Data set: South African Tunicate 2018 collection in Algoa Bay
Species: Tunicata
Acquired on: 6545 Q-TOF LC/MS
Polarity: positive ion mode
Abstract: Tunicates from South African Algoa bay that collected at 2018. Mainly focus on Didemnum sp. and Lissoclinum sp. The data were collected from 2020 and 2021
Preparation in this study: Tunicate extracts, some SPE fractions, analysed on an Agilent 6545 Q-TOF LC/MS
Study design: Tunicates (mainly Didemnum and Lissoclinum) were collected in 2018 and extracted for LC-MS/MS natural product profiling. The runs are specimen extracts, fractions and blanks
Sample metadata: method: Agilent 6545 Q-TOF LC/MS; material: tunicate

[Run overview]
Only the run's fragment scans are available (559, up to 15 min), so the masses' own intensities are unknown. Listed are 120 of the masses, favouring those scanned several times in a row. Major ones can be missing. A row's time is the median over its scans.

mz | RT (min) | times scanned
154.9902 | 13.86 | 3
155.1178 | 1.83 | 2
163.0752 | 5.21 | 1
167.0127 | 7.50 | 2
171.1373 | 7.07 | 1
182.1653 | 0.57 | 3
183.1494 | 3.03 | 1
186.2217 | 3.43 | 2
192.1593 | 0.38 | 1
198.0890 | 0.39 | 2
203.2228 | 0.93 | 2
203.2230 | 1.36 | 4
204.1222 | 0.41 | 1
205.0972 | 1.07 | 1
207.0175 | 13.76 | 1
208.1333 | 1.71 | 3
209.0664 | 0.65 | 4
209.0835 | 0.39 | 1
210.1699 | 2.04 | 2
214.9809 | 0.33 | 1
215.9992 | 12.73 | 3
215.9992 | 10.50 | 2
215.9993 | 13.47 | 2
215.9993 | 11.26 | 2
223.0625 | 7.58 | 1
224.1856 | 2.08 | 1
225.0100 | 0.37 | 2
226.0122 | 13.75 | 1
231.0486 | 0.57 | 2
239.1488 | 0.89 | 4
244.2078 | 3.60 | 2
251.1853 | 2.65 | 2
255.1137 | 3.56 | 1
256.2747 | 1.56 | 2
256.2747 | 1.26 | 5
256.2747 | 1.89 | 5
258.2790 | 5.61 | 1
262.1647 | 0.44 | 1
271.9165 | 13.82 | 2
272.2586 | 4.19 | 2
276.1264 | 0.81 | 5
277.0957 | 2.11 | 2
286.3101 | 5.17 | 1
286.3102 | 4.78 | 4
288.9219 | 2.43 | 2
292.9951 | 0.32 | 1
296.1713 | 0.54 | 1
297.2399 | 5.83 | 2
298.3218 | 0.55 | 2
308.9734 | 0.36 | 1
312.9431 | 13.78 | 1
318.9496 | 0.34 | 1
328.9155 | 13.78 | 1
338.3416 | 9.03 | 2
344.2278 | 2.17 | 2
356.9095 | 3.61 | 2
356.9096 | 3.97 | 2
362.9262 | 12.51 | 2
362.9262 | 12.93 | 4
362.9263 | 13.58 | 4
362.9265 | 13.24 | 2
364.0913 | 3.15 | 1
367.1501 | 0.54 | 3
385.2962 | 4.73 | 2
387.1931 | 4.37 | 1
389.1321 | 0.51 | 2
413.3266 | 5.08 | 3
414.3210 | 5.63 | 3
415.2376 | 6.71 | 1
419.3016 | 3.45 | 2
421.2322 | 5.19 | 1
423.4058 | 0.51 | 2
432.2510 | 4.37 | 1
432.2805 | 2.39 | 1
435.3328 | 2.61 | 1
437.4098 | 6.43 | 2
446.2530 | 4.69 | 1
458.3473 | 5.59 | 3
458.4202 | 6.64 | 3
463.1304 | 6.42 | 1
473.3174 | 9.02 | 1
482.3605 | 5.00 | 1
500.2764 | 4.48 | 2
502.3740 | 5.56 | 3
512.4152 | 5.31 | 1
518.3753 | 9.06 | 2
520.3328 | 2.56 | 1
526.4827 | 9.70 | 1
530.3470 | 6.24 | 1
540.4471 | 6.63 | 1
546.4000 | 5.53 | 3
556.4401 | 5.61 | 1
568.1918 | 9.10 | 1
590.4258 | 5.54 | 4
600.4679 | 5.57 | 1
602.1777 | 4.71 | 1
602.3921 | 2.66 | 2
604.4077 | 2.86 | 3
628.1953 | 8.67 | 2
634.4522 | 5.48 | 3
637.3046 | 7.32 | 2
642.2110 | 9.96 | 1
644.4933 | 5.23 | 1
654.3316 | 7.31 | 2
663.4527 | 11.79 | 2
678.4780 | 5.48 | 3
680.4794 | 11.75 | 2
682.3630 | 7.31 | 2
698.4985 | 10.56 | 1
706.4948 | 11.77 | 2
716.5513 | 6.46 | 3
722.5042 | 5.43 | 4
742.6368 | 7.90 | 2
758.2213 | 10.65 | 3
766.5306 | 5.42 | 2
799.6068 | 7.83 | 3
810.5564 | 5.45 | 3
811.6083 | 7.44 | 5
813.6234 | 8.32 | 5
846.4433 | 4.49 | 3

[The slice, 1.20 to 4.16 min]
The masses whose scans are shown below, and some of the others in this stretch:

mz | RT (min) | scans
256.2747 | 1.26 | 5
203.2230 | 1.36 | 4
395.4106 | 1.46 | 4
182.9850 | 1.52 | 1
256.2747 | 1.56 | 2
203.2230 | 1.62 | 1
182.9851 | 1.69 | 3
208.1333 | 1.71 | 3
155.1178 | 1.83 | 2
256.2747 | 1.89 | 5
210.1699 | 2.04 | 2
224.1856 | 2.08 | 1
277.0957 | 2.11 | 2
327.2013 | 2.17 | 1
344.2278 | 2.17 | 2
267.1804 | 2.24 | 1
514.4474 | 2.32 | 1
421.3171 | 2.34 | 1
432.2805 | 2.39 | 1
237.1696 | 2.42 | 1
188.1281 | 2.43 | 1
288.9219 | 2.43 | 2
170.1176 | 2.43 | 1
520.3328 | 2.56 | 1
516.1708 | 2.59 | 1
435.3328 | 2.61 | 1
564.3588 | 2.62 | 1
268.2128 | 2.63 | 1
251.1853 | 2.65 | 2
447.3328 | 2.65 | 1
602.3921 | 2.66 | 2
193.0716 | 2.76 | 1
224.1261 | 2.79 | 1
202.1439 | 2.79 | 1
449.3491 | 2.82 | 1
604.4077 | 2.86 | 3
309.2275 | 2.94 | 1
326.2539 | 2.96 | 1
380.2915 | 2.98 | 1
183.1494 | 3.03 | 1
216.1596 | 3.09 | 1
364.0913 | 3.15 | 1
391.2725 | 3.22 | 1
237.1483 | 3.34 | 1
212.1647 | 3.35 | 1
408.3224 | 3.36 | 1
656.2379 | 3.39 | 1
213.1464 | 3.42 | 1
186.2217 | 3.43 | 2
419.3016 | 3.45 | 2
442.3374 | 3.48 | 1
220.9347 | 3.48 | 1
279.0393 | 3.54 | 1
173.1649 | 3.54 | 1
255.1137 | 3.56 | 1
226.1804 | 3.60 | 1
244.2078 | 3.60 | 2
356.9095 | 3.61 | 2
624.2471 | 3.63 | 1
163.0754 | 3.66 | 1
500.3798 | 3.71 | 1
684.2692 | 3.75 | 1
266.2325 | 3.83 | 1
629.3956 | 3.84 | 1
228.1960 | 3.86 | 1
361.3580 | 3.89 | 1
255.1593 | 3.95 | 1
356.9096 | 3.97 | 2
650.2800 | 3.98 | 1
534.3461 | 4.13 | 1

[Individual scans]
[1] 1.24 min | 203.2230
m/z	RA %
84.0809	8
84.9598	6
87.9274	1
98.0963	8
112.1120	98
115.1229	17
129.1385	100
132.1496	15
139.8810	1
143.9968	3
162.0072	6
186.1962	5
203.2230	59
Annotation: [M+H]+ of C10H26N4; best candidate, uncertain: Thermospermine, NCCCCNCCCNCCCN. Class: Organonitrogen compounds.
Candidates for C10H26N4 [M+H]+, with the chance of each: Thermospermine, NCCCCNCCCNCCCN 0.53; Spermine, NCCCNCCCCNCCCN 0.03; not listed 0.44
Annotated peaks: 84.0809 = C5H10N+; 98.0963 = C6H12N+; 115.1229 = C6H15N2+ (C4H12N2 lost); 129.1385 = C7H17N2+ (C3H10N2 lost); 132.1496 = C6H18N3+ (C4H9N lost); 186.1962 = C10H24N3+ (NH3 lost); 203.2230 = C10H27N4+ precursor

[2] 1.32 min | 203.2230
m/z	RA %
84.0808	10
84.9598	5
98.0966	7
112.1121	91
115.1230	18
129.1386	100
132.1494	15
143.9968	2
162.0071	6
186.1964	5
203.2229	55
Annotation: [M+H]+ of C10H26N4; best candidate, uncertain: Thermospermine, NCCCCNCCCNCCCN. Class: Organonitrogen compounds.
Candidates for C10H26N4 [M+H]+, with the chance of each: Thermospermine, NCCCCNCCCNCCCN 0.53; Spermine, NCCCNCCCCNCCCN 0.03; not listed 0.44
Annotated peaks: 84.0808 = C5H10N+; 98.0966 = C6H12N+; 115.1230 = C6H15N2+ (C4H12N2 lost); 129.1386 = C7H17N2+ (C3H10N2 lost); 132.1494 = C6H18N3+ (C4H9N lost); 186.1964 = C10H24N3+ (NH3 lost); 203.2229 = C10H27N4+ precursor

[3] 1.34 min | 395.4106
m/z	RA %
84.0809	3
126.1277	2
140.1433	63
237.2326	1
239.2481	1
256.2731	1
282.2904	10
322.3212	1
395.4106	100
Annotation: [M+H]+ of C24H50N4, probably HALS: 61260-55-7, CC1(C)CC(NCCCCCCNC2CC(C)(C)NC(C)(C)C2)CC(C)(C)N1.
Candidates for C24H50N4 [M+H]+, with the chance of each: HALS: 61260-55-7, CC1(C)CC(NCCCCCCNC2CC(C)(C)NC(C)(C)C2)CC(C)(C)N1 0.74; CC1NC(C)(C)CC(NCCCCCCNC2CC(C)(C)NC(C)C2C)C1C 0.05; not listed 0.21
Annotated peaks: 84.0809 = C5H10N+ tetrahydropyridinium (piperidine type); 140.1433 = C9H18N+; 282.2904 = C17H36N3+; 395.4106 = C24H51N4+ precursor

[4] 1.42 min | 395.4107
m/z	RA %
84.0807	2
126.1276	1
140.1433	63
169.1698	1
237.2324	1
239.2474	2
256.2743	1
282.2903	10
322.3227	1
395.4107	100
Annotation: [M+H]+ of C24H50N4, probably HALS: 61260-55-7, CC1(C)CC(NCCCCCCNC2CC(C)(C)NC(C)(C)C2)CC(C)(C)N1.
Candidates for C24H50N4 [M+H]+, with the chance of each: HALS: 61260-55-7, CC1(C)CC(NCCCCCCNC2CC(C)(C)NC(C)(C)C2)CC(C)(C)N1 0.74; CC1NC(C)(C)CC(NCCCCCCNC2CC(C)(C)NC(C)C2C)C1C 0.05; not listed 0.21
Annotated peaks: 140.1433 = C9H18N+; 282.2903 = C17H36N3+; 395.4107 = C24H51N4+ precursor

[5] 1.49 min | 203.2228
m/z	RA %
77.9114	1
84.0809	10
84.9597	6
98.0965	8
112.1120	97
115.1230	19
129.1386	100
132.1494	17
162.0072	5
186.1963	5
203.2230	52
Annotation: [M+H]+ of C10H26N4; best candidate, uncertain: Thermospermine, NCCCCNCCCNCCCN. Class: Organonitrogen compounds.
Candidates for C10H26N4 [M+H]+, with the chance of each: Thermospermine, NCCCCNCCCNCCCN 0.53; Spermine, NCCCNCCCCNCCCN 0.03; not listed 0.44
Annotated peaks: 84.0809 = C5H10N+; 98.0965 = C6H12N+; 115.1230 = C6H15N2+ (C4H12N2 lost); 129.1386 = C7H17N2+ (C3H10N2 lost); 132.1494 = C6H18N3+ (C4H9N lost); 186.1963 = C10H24N3+ (NH3 lost); 203.2230 = C10H27N4+ precursor

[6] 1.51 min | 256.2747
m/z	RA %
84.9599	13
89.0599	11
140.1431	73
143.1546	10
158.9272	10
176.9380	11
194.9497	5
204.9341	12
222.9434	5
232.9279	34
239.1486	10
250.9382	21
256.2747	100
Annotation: Small ions: 143.1546 C8H19N2+, 140.1431 C9H18N+.

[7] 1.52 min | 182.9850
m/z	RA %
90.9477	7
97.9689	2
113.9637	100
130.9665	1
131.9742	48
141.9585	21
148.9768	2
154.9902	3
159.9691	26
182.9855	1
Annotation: Likely inorganic or metal-containing ion.

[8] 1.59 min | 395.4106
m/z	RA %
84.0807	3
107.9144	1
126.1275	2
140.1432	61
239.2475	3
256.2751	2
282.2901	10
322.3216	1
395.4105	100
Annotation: [M+H]+ of C24H50N4, probably HALS: 61260-55-7, CC1(C)CC(NCCCCCCNC2CC(C)(C)NC(C)(C)C2)CC(C)(C)N1.
Candidates for C24H50N4 [M+H]+, with the chance of each: HALS: 61260-55-7, CC1(C)CC(NCCCCCCNC2CC(C)(C)NC(C)(C)C2)CC(C)(C)N1 0.74; CC1NC(C)(C)CC(NCCCCCCNC2CC(C)(C)NC(C)C2C)C1C 0.05; not listed 0.21
Annotated peaks: 84.0807 = C5H10N+ tetrahydropyridinium (piperidine type); 140.1432 = C9H18N+; 239.2475 = C15H31N2+; 282.2901 = C17H36N3+; 395.4105 = C24H51N4+ precursor

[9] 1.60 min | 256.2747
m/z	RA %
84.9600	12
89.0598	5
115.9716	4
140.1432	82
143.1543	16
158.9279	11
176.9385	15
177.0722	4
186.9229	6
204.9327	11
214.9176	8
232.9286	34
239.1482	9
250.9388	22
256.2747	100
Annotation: Small ions: 143.1543 C8H19N2+, 140.1432 C9H18N+.

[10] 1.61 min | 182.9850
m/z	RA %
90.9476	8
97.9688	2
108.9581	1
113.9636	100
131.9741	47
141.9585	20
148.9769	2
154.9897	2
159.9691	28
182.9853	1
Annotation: Likely inorganic or metal-containing ion.

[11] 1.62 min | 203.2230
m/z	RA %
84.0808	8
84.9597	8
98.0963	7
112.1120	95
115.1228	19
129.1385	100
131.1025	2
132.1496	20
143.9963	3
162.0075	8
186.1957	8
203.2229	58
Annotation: [M+H]+ of C10H26N4; best candidate, uncertain: Thermospermine, NCCCCNCCCNCCCN. Class: Organonitrogen compounds.
Candidates for C10H26N4 [M+H]+, with the chance of each: Thermospermine, NCCCCNCCCNCCCN 0.53; Spermine, NCCCNCCCCNCCCN 0.03; not listed 0.44
Annotated peaks: 84.0808 = C5H10N+; 98.0963 = C6H12N+; 115.1228 = C6H15N2+ (C4H12N2 lost); 129.1385 = C7H17N2+ (C3H10N2 lost); 132.1496 = C6H18N3+ (C4H9N lost); 186.1957 = C10H24N3+ (NH3 lost); 203.2229 = C10H27N4+ precursor

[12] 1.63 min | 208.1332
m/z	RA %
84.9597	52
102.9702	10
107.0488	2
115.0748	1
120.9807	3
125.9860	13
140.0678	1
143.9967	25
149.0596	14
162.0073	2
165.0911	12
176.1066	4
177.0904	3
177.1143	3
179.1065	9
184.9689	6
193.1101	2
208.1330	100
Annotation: Tentative composition C12H18NO2+.

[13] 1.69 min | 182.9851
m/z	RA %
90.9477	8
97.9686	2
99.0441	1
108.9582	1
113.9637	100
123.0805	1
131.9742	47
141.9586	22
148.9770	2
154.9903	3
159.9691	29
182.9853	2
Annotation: Likely inorganic or metal-containing ion.

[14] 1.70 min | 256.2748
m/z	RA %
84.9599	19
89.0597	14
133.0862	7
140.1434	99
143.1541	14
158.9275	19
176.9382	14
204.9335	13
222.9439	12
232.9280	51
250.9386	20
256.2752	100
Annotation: Small ions: 143.1541 C8H19N2+, 140.1434 C9H18N+.

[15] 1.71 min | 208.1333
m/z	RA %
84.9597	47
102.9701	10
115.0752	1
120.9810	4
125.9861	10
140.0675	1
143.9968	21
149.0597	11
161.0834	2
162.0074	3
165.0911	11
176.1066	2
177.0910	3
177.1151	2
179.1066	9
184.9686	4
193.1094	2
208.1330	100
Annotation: Ion formula C12H18NO2+; adduct and structure open.

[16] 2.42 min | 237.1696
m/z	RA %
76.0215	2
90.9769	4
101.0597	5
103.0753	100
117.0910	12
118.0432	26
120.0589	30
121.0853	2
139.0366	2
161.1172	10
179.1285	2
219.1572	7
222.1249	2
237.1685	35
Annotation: C11H25O5+; most likely C11H24O5 as [M+H]+. No structure assigned. Class: Organooxygen compounds.
Candidates for C11H24O5 [M+H]+, with the chance of each: CC(O)COC(C)COC(C)COCCO 0.29; CC(CO)OCC(C)OCC(C)OCCO (in silico) 0.06; not listed 0.65
Annotated peaks: 101.0597 = C5H9O2+; 103.0753 = C5H11O2+; 117.0910 = C6H13O2+; 161.1172 = C8H17O3+ (C3H8O2 lost); 237.1685 = C11H25O5+ precursor

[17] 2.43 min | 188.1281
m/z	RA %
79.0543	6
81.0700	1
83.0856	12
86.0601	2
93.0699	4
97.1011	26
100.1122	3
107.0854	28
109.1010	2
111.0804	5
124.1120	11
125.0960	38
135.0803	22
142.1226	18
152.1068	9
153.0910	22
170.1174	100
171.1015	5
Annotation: [M+H]+ of C9H17NO3; best candidate, uncertain: 9-amino-9-oxononanoic acid, NC(=O)CCCCCCCC(=O)O. Class: Fatty Acyls.
Candidates for C9H17NO3 [M+H]+, with the chance of each: 9-amino-9-oxononanoic acid, NC(=O)CCCCCCCC(=O)O 0.53; 8-amino-7-oxononanoic acid, CC(N)C(=O)CCCCCC(=O)O 0.07; 8-amino-2-methyl-8-oxooctanoic acid, CC(CCCCCC(N)=O)C(=O)O 0.05; not listed 0.35
Annotated peaks: 79.0543 = C6H7+; 83.0856 = C6H11+; 97.1011 = C7H13+ (C2H5NO3 lost); 107.0854 = C8H11+; 111.0804 = C7H11O+ (C2H7NO2 lost); 124.1120 = C8H14N+ (CH2O2 + H2O lost); 125.0960 = C8H13O+ (CH5NO2 lost); 135.0803 = C9H11O+ (2 H2O + NH3 lost); 142.1226 = C8H16NO+ (CH2O2 lost); 152.1068 = C9H14NO+ (2 H2O lost); 153.0910 = C9H13O2+ (H2O + NH3 lost); 170.1174 = C9H16NO2+ (H2O lost); 171.1015 = C9H15O3+ (NH3 lost)

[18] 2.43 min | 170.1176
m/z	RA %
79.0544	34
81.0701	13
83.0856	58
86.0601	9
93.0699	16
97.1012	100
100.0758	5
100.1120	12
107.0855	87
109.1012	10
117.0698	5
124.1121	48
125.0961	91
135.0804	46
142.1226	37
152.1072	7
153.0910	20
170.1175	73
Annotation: Appears at about the same time as scan 17, and the two masses fit one molecule, C9H17NO3, as [M+H]+ there and [M+H-H2O]+ here. That would make the ion C9H16NO2+.
Annotated peaks: 79.0544 = C6H7+ (C3H9NO2 lost); 81.0701 = C6H9+ (C3H7NO2 lost); 83.0856 = C6H11+ (C3H5NO2 lost); 86.0601 = C4H8NO+ (C5H8O lost); 93.0699 = C7H9+ (C2H7NO2 lost); 97.1012 = C7H13+ (C2H3NO2 lost); 100.0758 = C5H10NO+ (C4H6O lost); 100.1120 = C6H14N+ (C3H2O2 lost); 107.0855 = C8H11+ (CH5NO2 lost); 109.1012 = C8H13+ (CH3NO2 lost); 117.0698 = C9H9+ (2 H2O + NH3 lost); 124.1121 = C8H14N+ (CH2O2 lost); 125.0961 = C8H13O+ (CH3NO lost); 135.0804 = C9H11O+ (H2O + NH3 lost); 142.1226 = C8H16NO+ (CO lost); 152.1072 = C9H14NO+ (H2O lost); 153.0910 = C9H13O2+ (NH3 lost); 170.1175 = C9H16NO2+ precursor

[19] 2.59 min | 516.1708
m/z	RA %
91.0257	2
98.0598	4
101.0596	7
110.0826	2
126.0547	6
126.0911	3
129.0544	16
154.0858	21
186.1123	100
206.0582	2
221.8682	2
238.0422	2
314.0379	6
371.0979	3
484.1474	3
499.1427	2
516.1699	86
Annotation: Precursor ion composition C22H30NO13+; no structure assigned.
Annotated peaks: 101.0596 = C5H9O2+; 129.0544 = C6H9O3+; 154.0858 = C8H12NO2+; 186.1123 = C9H16NO3+; 516.1699 = C22H30NO13+ precursor

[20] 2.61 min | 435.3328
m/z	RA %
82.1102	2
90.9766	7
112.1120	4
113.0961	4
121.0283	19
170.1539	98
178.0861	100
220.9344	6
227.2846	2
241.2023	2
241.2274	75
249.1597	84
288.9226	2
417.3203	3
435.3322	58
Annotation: C24H43N4O3+; most likely C24H42N4O3 as [M+H]+. No structure assigned. Class: Benzene and substituted derivatives.
Candidates for C24H42N4O3 [M+H]+, with the chance of each: CCCCCCC(=O)NCCCNCCCCNCCCNC(=O)c1ccc(O)cc1 (in silico) 0.21; not listed 0.79
Annotated peaks: 112.1120 = C7H14N+; 113.0961 = C7H13O+; 121.0283 = C7H5O2+; 170.1539 = C10H20NO+; 178.0861 = C10H12NO2+; 241.2274 = C14H29N2O+; 249.1597 = C14H21N2O2+; 435.3322 = C24H43N4O3+ precursor

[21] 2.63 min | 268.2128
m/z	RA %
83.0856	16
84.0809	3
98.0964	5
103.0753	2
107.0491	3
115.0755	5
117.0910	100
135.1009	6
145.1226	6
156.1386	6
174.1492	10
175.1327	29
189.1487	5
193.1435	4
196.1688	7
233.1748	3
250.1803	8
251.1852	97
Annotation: C12H30NO5+; most likely C12H26O5 as [M+NH4]+. No structure assigned.
Candidates for C12H26O5 [M+NH4]+, with the chance of each: 3-[3-[3-(3-hydroxypropoxy)propoxy]propoxy]propan-1-ol, OCCCOCCCOCCCOCCCO 0.22; CC(O)COCC(C)OC(C)COCC(C)O 0.10; CC(O)COC(C)COCC(C)OCC(C)O 0.03; not listed 0.65
Annotated peaks: 83.0856 = C6H11+; 115.0755 = C6H11O2+; 117.0910 = C6H13O2+; 135.1009 = C6H15O3+; 145.1226 = C8H17O2+; 156.1386 = C9H18NO+; 174.1492 = C9H20NO2+; 175.1327 = C9H19O3+; 189.1487 = C10H21O3+; 196.1688 = C12H22NO+; 251.1852 = C12H27O5+ (NH3 lost)

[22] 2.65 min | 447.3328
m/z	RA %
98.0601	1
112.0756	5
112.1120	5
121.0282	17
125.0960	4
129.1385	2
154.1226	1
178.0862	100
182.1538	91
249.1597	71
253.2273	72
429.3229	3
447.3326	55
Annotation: C25H43N4O3+; most likely C25H42N4O3 as [M+H]+. No structure assigned. Class: Benzene and substituted derivatives.
Candidates for C25H42N4O3 [M+H]+, with the chance of each: CCC=CCCCC(=O)NCCCNCCCCNCCCNC(=O)c1ccc(O)cc1 (in silico) 0.12; not listed 0.88
Annotated peaks: 112.0756 = C6H10NO+; 112.1120 = C7H14N+; 121.0282 = C7H5O2+; 178.0862 = C10H12NO2+; 182.1538 = C11H20NO+; 249.1597 = C14H21N2O2+; 253.2273 = C15H29N2O+; 447.3326 = C25H43N4O3+ precursor

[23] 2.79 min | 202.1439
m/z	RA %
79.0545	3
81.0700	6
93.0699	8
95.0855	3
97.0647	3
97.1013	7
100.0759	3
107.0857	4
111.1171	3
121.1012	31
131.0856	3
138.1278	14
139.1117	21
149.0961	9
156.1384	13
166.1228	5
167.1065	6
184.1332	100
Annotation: [M+H]+ of C10H19NO3; best candidate, uncertain: 10-amino-10-oxodecanoic acid, NC(=O)CCCCCCCCC(=O)O.
Candidates for C10H19NO3 [M+H]+, with the chance of each: 10-amino-10-oxodecanoic acid, NC(=O)CCCCCCCCC(=O)O 0.62; 8-amino-3,6-dimethyl-8-oxooctanoic acid, CC(CCC(C)CC(=O)O)CC(N)=O 0.08; not listed 0.30
Annotated peaks: 81.0700 = C6H9+; 93.0699 = C7H9+; 97.1013 = C7H13+; 107.0857 = C8H11+; 121.1012 = C9H13+; 138.1278 = C9H16N+ (CH2O2 + H2O lost); 139.1117 = C9H15O+ (CH5NO2 lost); 149.0961 = C10H13O+ (2 H2O + NH3 lost); 156.1384 = C9H18NO+ (CH2O2 lost); 166.1228 = C10H16NO+ (2 H2O lost); 167.1065 = C10H15O2+ (H2O + NH3 lost); 184.1332 = C10H18NO2+ (H2O lost)

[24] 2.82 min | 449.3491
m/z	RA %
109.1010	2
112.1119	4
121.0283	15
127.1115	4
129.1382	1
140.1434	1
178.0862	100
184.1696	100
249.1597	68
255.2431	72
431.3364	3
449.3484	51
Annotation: C25H45N4O3+; most likely C25H44N4O3 as [M+H]+. No structure assigned. Class: Benzene and substituted derivatives.
Candidates for C25H44N4O3 [M+H]+, with the chance of each: CCCCCCCC(=O)NCCCNCCCCNCCCNC(=O)c1ccc(O)cc1 (in silico) 0.23; not listed 0.77
Annotated peaks: 121.0283 = C7H5O2+; 127.1115 = C8H15O+; 178.0862 = C10H12NO2+; 184.1696 = C11H22NO+; 249.1597 = C14H21N2O2+; 255.2431 = C15H31N2O+; 449.3484 = C25H45N4O3+ precursor

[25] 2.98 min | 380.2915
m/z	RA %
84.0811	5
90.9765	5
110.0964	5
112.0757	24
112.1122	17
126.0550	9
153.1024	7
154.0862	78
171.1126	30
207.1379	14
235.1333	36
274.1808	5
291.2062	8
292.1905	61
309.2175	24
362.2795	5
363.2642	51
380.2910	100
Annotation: C21H38N3O3+; most likely C21H37N3O3 as [M+H]+. No structure assigned.
Annotated peaks: 84.0811 = C5H10N+; 110.0964 = C7H12N+; 112.0757 = C6H10NO+; 112.1122 = C7H14N+; 126.0550 = C6H8NO2+; 153.1024 = C8H13N2O+; 154.0862 = C8H12NO2+; 171.1126 = C8H15N2O2+; 207.1379 = C13H19O2+; 235.1333 = C14H19O3+; 291.2062 = C17H27N2O2+ (C4H11NO lost); 292.1905 = C17H26NO3+ (C4H12N2 lost); 309.2175 = C17H29N2O3+ (C4H9N lost); 362.2795 = C21H36N3O2+ (H2O lost); 363.2642 = C21H35N2O3+ (NH3 lost); 380.2910 = C21H38N3O3+ precursor

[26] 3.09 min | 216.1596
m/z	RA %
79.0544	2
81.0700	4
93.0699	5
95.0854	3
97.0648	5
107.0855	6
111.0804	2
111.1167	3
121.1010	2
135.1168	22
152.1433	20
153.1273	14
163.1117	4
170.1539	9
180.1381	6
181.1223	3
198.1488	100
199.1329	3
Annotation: C11H22NO3+; most likely C11H21NO3 as [M+H]+. No structure assigned.
Candidates for C11H21NO3 [M+H]+, with the chance of each: 11-amino-11-oxoundecanoic acid, NC(=O)CCCCCCCCCC(=O)O (in silico) 0.19; 11-amino-2-oxoundecanoic acid, NCCCCCCCCCC(=O)C(=O)O 0.03; not listed 0.78
Annotated peaks: 93.0699 = C7H9+; 97.0648 = C6H9O+; 107.0855 = C8H11+; 135.1168 = C10H15+; 152.1433 = C10H18N+ (CH2O2 + H2O lost); 153.1273 = C10H17O+ (CH5NO2 lost); 170.1539 = C10H20NO+ (CH2O2 lost); 180.1381 = C11H18NO+ (2 H2O lost); 198.1488 = C11H20NO2+ (H2O lost)

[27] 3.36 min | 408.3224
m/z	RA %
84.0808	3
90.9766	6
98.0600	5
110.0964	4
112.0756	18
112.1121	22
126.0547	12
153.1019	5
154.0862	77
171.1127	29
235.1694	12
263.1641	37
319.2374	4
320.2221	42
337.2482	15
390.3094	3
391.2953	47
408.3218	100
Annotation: C23H42N3O3+; most likely C23H41N3O3 as [M+H]+. No structure assigned.
Annotated peaks: 84.0808 = C5H10N+; 98.0600 = C5H8NO+; 110.0964 = C7H12N+; 112.0756 = C6H10NO+; 112.1121 = C7H14N+; 126.0547 = C6H8NO2+; 153.1019 = C8H13N2O+; 154.0862 = C8H12NO2+; 171.1127 = C8H15N2O2+; 235.1694 = C15H23O2+; 263.1641 = C16H23O3+; 319.2374 = C19H31N2O2+ (C4H11NO lost); 320.2221 = C19H30NO3+ (C4H12N2 lost); 337.2482 = C19H33N2O3+ (C4H9N lost); 391.2953 = C23H39N2O3+ (NH3 lost); 408.3218 = C23H42N3O3+ precursor

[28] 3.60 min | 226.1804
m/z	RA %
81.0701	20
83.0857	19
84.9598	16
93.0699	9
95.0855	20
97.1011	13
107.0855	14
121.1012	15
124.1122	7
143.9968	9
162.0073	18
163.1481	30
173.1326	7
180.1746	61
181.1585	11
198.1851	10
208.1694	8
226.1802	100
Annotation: Ion formula C13H24NO2+; adduct and structure open.
Annotated peaks: 81.0701 = C6H9+; 83.0857 = C6H11+; 93.0699 = C7H9+; 95.0855 = C7H11+; 97.1011 = C7H13+; 107.0855 = C8H11+; 121.1012 = C9H13+; 124.1122 = C8H14N+; 163.1481 = C12H19+ (CH5NO2 lost); 173.1326 = C13H17+ (2 H2O + NH3 lost); 180.1746 = C12H22N+ (CH2O2 lost); 181.1585 = C12H21O+ (CH3NO lost); 198.1851 = C12H24NO+ (CO lost); 208.1694 = C13H22NO+ (H2O lost); 226.1802 = C13H24NO2+ precursor

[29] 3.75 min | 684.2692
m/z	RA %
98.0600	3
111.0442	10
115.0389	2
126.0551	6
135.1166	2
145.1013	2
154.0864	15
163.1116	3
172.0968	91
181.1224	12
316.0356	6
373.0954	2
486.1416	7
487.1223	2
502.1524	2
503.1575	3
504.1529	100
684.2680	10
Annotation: Small ions: 172.0968 C8H14NO3+, 154.0864 C8H12NO2+, 126.0551 C6H8NO2+, 111.0442 C6H7O2+.

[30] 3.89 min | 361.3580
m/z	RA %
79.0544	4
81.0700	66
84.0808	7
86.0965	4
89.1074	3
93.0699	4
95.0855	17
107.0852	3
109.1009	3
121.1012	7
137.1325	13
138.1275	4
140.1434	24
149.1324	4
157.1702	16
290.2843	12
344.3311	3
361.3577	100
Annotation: C24H45N2+; most likely C24H44N2 as [M+H]+. No structure assigned.
Candidates for C24H44N2 [M+H]+, with the chance of each: CC(C)=CCCC(C)=CCCC(C)=CCN(CC=C(C)C)CCCCN (in silico) 0.21; not listed 0.79
Annotated peaks: 79.0544 = C6H7+; 81.0700 = C6H9+; 84.0808 = C5H10N+; 86.0965 = C5H12N+; 89.1074 = C4H13N2+; 93.0699 = C7H9+; 95.0855 = C7H11+; 109.1009 = C8H13+; 121.1012 = C9H13+; 137.1325 = C10H17+; 138.1275 = C9H16N+; 140.1434 = C9H18N+; 149.1324 = C11H17+; 157.1702 = C9H21N2+; 290.2843 = C20H36N+ (C4H9N lost); 344.3311 = C24H42N+ (NH3 lost); 361.3577 = C24H45N2+ precursor

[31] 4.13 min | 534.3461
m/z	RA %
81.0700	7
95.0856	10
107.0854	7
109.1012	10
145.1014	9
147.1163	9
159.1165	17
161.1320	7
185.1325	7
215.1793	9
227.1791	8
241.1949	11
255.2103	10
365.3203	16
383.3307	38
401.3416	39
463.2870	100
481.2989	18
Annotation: C27H52NO7S+; most likely C27H48O7S as [M+NH4]+. No structure assigned. Class: Steroids and steroid derivatives.
Candidates for C27H48O7S [M+NH4]+, with the chance of each: CC(CCCC(C)C1CCC2C3C(O)CC4CC(O)CCC4(C)C3CC(O)C12C)COS(=O)(=O)O (in silico) 0.13; not listed 0.87
Annotated peaks: 81.0700 = C6H9+; 95.0856 = C7H11+; 107.0854 = C8H11+; 109.1012 = C8H13+; 145.1014 = C11H13+; 147.1163 = C11H15+; 159.1165 = C12H15+; 161.1320 = C12H17+; 185.1325 = C14H17+; 215.1793 = C16H23+; 227.1791 = C17H23+; 241.1949 = C18H25+; 255.2103 = C19H27+; 463.2870 = C27H43O4S+; 481.2989 = C27H45O5S+ (2 H2O + NH3 lost)

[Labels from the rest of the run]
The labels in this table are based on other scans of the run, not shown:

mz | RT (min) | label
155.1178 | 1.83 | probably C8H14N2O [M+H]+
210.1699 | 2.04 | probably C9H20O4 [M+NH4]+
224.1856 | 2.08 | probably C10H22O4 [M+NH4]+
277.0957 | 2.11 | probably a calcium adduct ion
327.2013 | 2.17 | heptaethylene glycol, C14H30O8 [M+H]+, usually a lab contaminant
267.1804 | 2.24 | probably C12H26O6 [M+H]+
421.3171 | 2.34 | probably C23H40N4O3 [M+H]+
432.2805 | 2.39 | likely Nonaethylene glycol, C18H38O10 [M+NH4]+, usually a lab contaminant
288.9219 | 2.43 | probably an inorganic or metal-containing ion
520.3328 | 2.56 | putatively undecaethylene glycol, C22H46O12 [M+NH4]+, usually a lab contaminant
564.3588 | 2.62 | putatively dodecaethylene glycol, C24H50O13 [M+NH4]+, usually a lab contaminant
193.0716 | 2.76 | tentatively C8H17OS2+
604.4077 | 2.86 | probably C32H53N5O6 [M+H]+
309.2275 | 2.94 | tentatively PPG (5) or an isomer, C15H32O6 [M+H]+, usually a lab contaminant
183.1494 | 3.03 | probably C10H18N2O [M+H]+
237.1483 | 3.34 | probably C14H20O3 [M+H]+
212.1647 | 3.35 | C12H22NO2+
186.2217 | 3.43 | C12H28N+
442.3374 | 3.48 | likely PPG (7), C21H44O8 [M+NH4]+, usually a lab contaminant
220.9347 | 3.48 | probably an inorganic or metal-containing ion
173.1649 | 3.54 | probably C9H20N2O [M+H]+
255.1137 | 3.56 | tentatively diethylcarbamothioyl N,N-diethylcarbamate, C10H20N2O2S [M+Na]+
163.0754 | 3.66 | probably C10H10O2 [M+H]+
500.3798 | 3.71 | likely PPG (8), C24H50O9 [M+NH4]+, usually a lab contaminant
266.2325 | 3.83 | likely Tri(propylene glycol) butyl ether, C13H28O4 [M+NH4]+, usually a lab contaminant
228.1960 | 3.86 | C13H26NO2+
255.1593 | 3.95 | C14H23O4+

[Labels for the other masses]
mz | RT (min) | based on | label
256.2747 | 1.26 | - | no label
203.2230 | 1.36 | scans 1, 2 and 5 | tentatively Thermospermine, C10H26N4 [M+H]+
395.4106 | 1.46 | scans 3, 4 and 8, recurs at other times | likely HALS: 61260-55-7, C24H50N4 [M+H]+, usually a lab contaminant (perhaps background, or a peak's tail)
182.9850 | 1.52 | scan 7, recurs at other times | probably an inorganic or metal-containing ion (perhaps background, or a peak's tail)
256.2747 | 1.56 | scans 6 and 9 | no label
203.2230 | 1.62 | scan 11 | tentatively Thermospermine, C10H26N4 [M+H]+
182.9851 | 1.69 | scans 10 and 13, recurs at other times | probably an inorganic or metal-containing ion (perhaps background, or a peak's tail)
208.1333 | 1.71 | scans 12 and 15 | tentatively C12H18NO2+
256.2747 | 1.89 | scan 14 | no label
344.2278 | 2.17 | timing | probably [M+NH4]+ of the molecule that gives 327.2013 (heptaethylene glycol), usually a lab contaminant
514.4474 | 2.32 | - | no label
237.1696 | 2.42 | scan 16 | probably C11H24O5 [M+H]+
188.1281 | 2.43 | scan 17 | tentatively 9-amino-9-oxononanoic acid, C9H17NO3 [M+H]+
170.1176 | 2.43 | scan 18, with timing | probably [M+H-H2O]+ of the molecule that gives 188.1281 (tentatively 9-amino-9-oxononanoic acid)
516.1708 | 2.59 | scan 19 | C22H30NO13+
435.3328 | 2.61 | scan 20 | probably C24H42N4O3 [M+H]+
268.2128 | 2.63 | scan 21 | probably C12H26O5 [M+NH4]+
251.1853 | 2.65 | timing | probably [M+H]+ of the molecule that gives 268.2128 (C12H26O5)
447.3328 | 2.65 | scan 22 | probably C25H42N4O3 [M+H]+
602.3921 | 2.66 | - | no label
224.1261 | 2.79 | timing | probably [M+Na]+ of the molecule that gives 202.1439 (tentatively 10-amino-10-oxodecanoic acid)
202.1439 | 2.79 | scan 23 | tentatively 10-amino-10-oxodecanoic acid, C10H19NO3 [M+H]+
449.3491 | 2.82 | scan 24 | probably C25H44N4O3 [M+H]+
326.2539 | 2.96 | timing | probably [M+NH4]+ of the molecule that gives 309.2275 (tentatively PPG (5) or an isomer), usually a lab contaminant
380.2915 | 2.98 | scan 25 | probably C21H37N3O3 [M+H]+
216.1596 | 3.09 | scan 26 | probably C11H21NO3 [M+H]+
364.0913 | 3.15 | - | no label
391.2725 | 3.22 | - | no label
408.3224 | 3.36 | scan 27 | probably C23H41N3O3 [M+H]+
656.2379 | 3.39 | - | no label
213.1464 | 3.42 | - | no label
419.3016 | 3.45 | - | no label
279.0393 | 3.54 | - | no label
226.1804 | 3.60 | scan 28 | C13H24NO2+
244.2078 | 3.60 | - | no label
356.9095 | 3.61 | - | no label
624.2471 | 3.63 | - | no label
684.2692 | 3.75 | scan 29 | no label
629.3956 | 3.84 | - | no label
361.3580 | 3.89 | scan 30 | probably C24H44N2 [M+H]+
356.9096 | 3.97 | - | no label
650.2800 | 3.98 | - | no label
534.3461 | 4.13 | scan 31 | probably C27H48O7S [M+NH4]+

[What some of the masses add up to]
- At 2.17 min, 2 masses probably come from one molecule, heptaethylene glycol (C14H30O8), usually a lab contaminant: 327.2013 [M+H]+ and 344.2278 [M+NH4]+.
- At 2.43 min, 2 masses probably come from one molecule, tentatively 9-amino-9-oxononanoic acid (C9H17NO3): 188.1281 [M+H]+ and 170.1176 [M+H-H2O]+.
- At 2.63 min, 2 masses probably come from one molecule, C12H26O5: 268.2128 [M+NH4]+ and 251.1853 [M+H]+.
- At 2.79 min, 2 masses probably come from one molecule, tentatively 10-amino-10-oxodecanoic acid (C10H19NO3): 202.1439 [M+H]+ and 224.1261 [M+Na]+.
- At 2.94 min, 2 masses probably come from one molecule, tentatively PPG (5) or an isomer (C15H32O6), usually a lab contaminant: 309.2275 [M+H]+ and 326.2539 [M+NH4]+.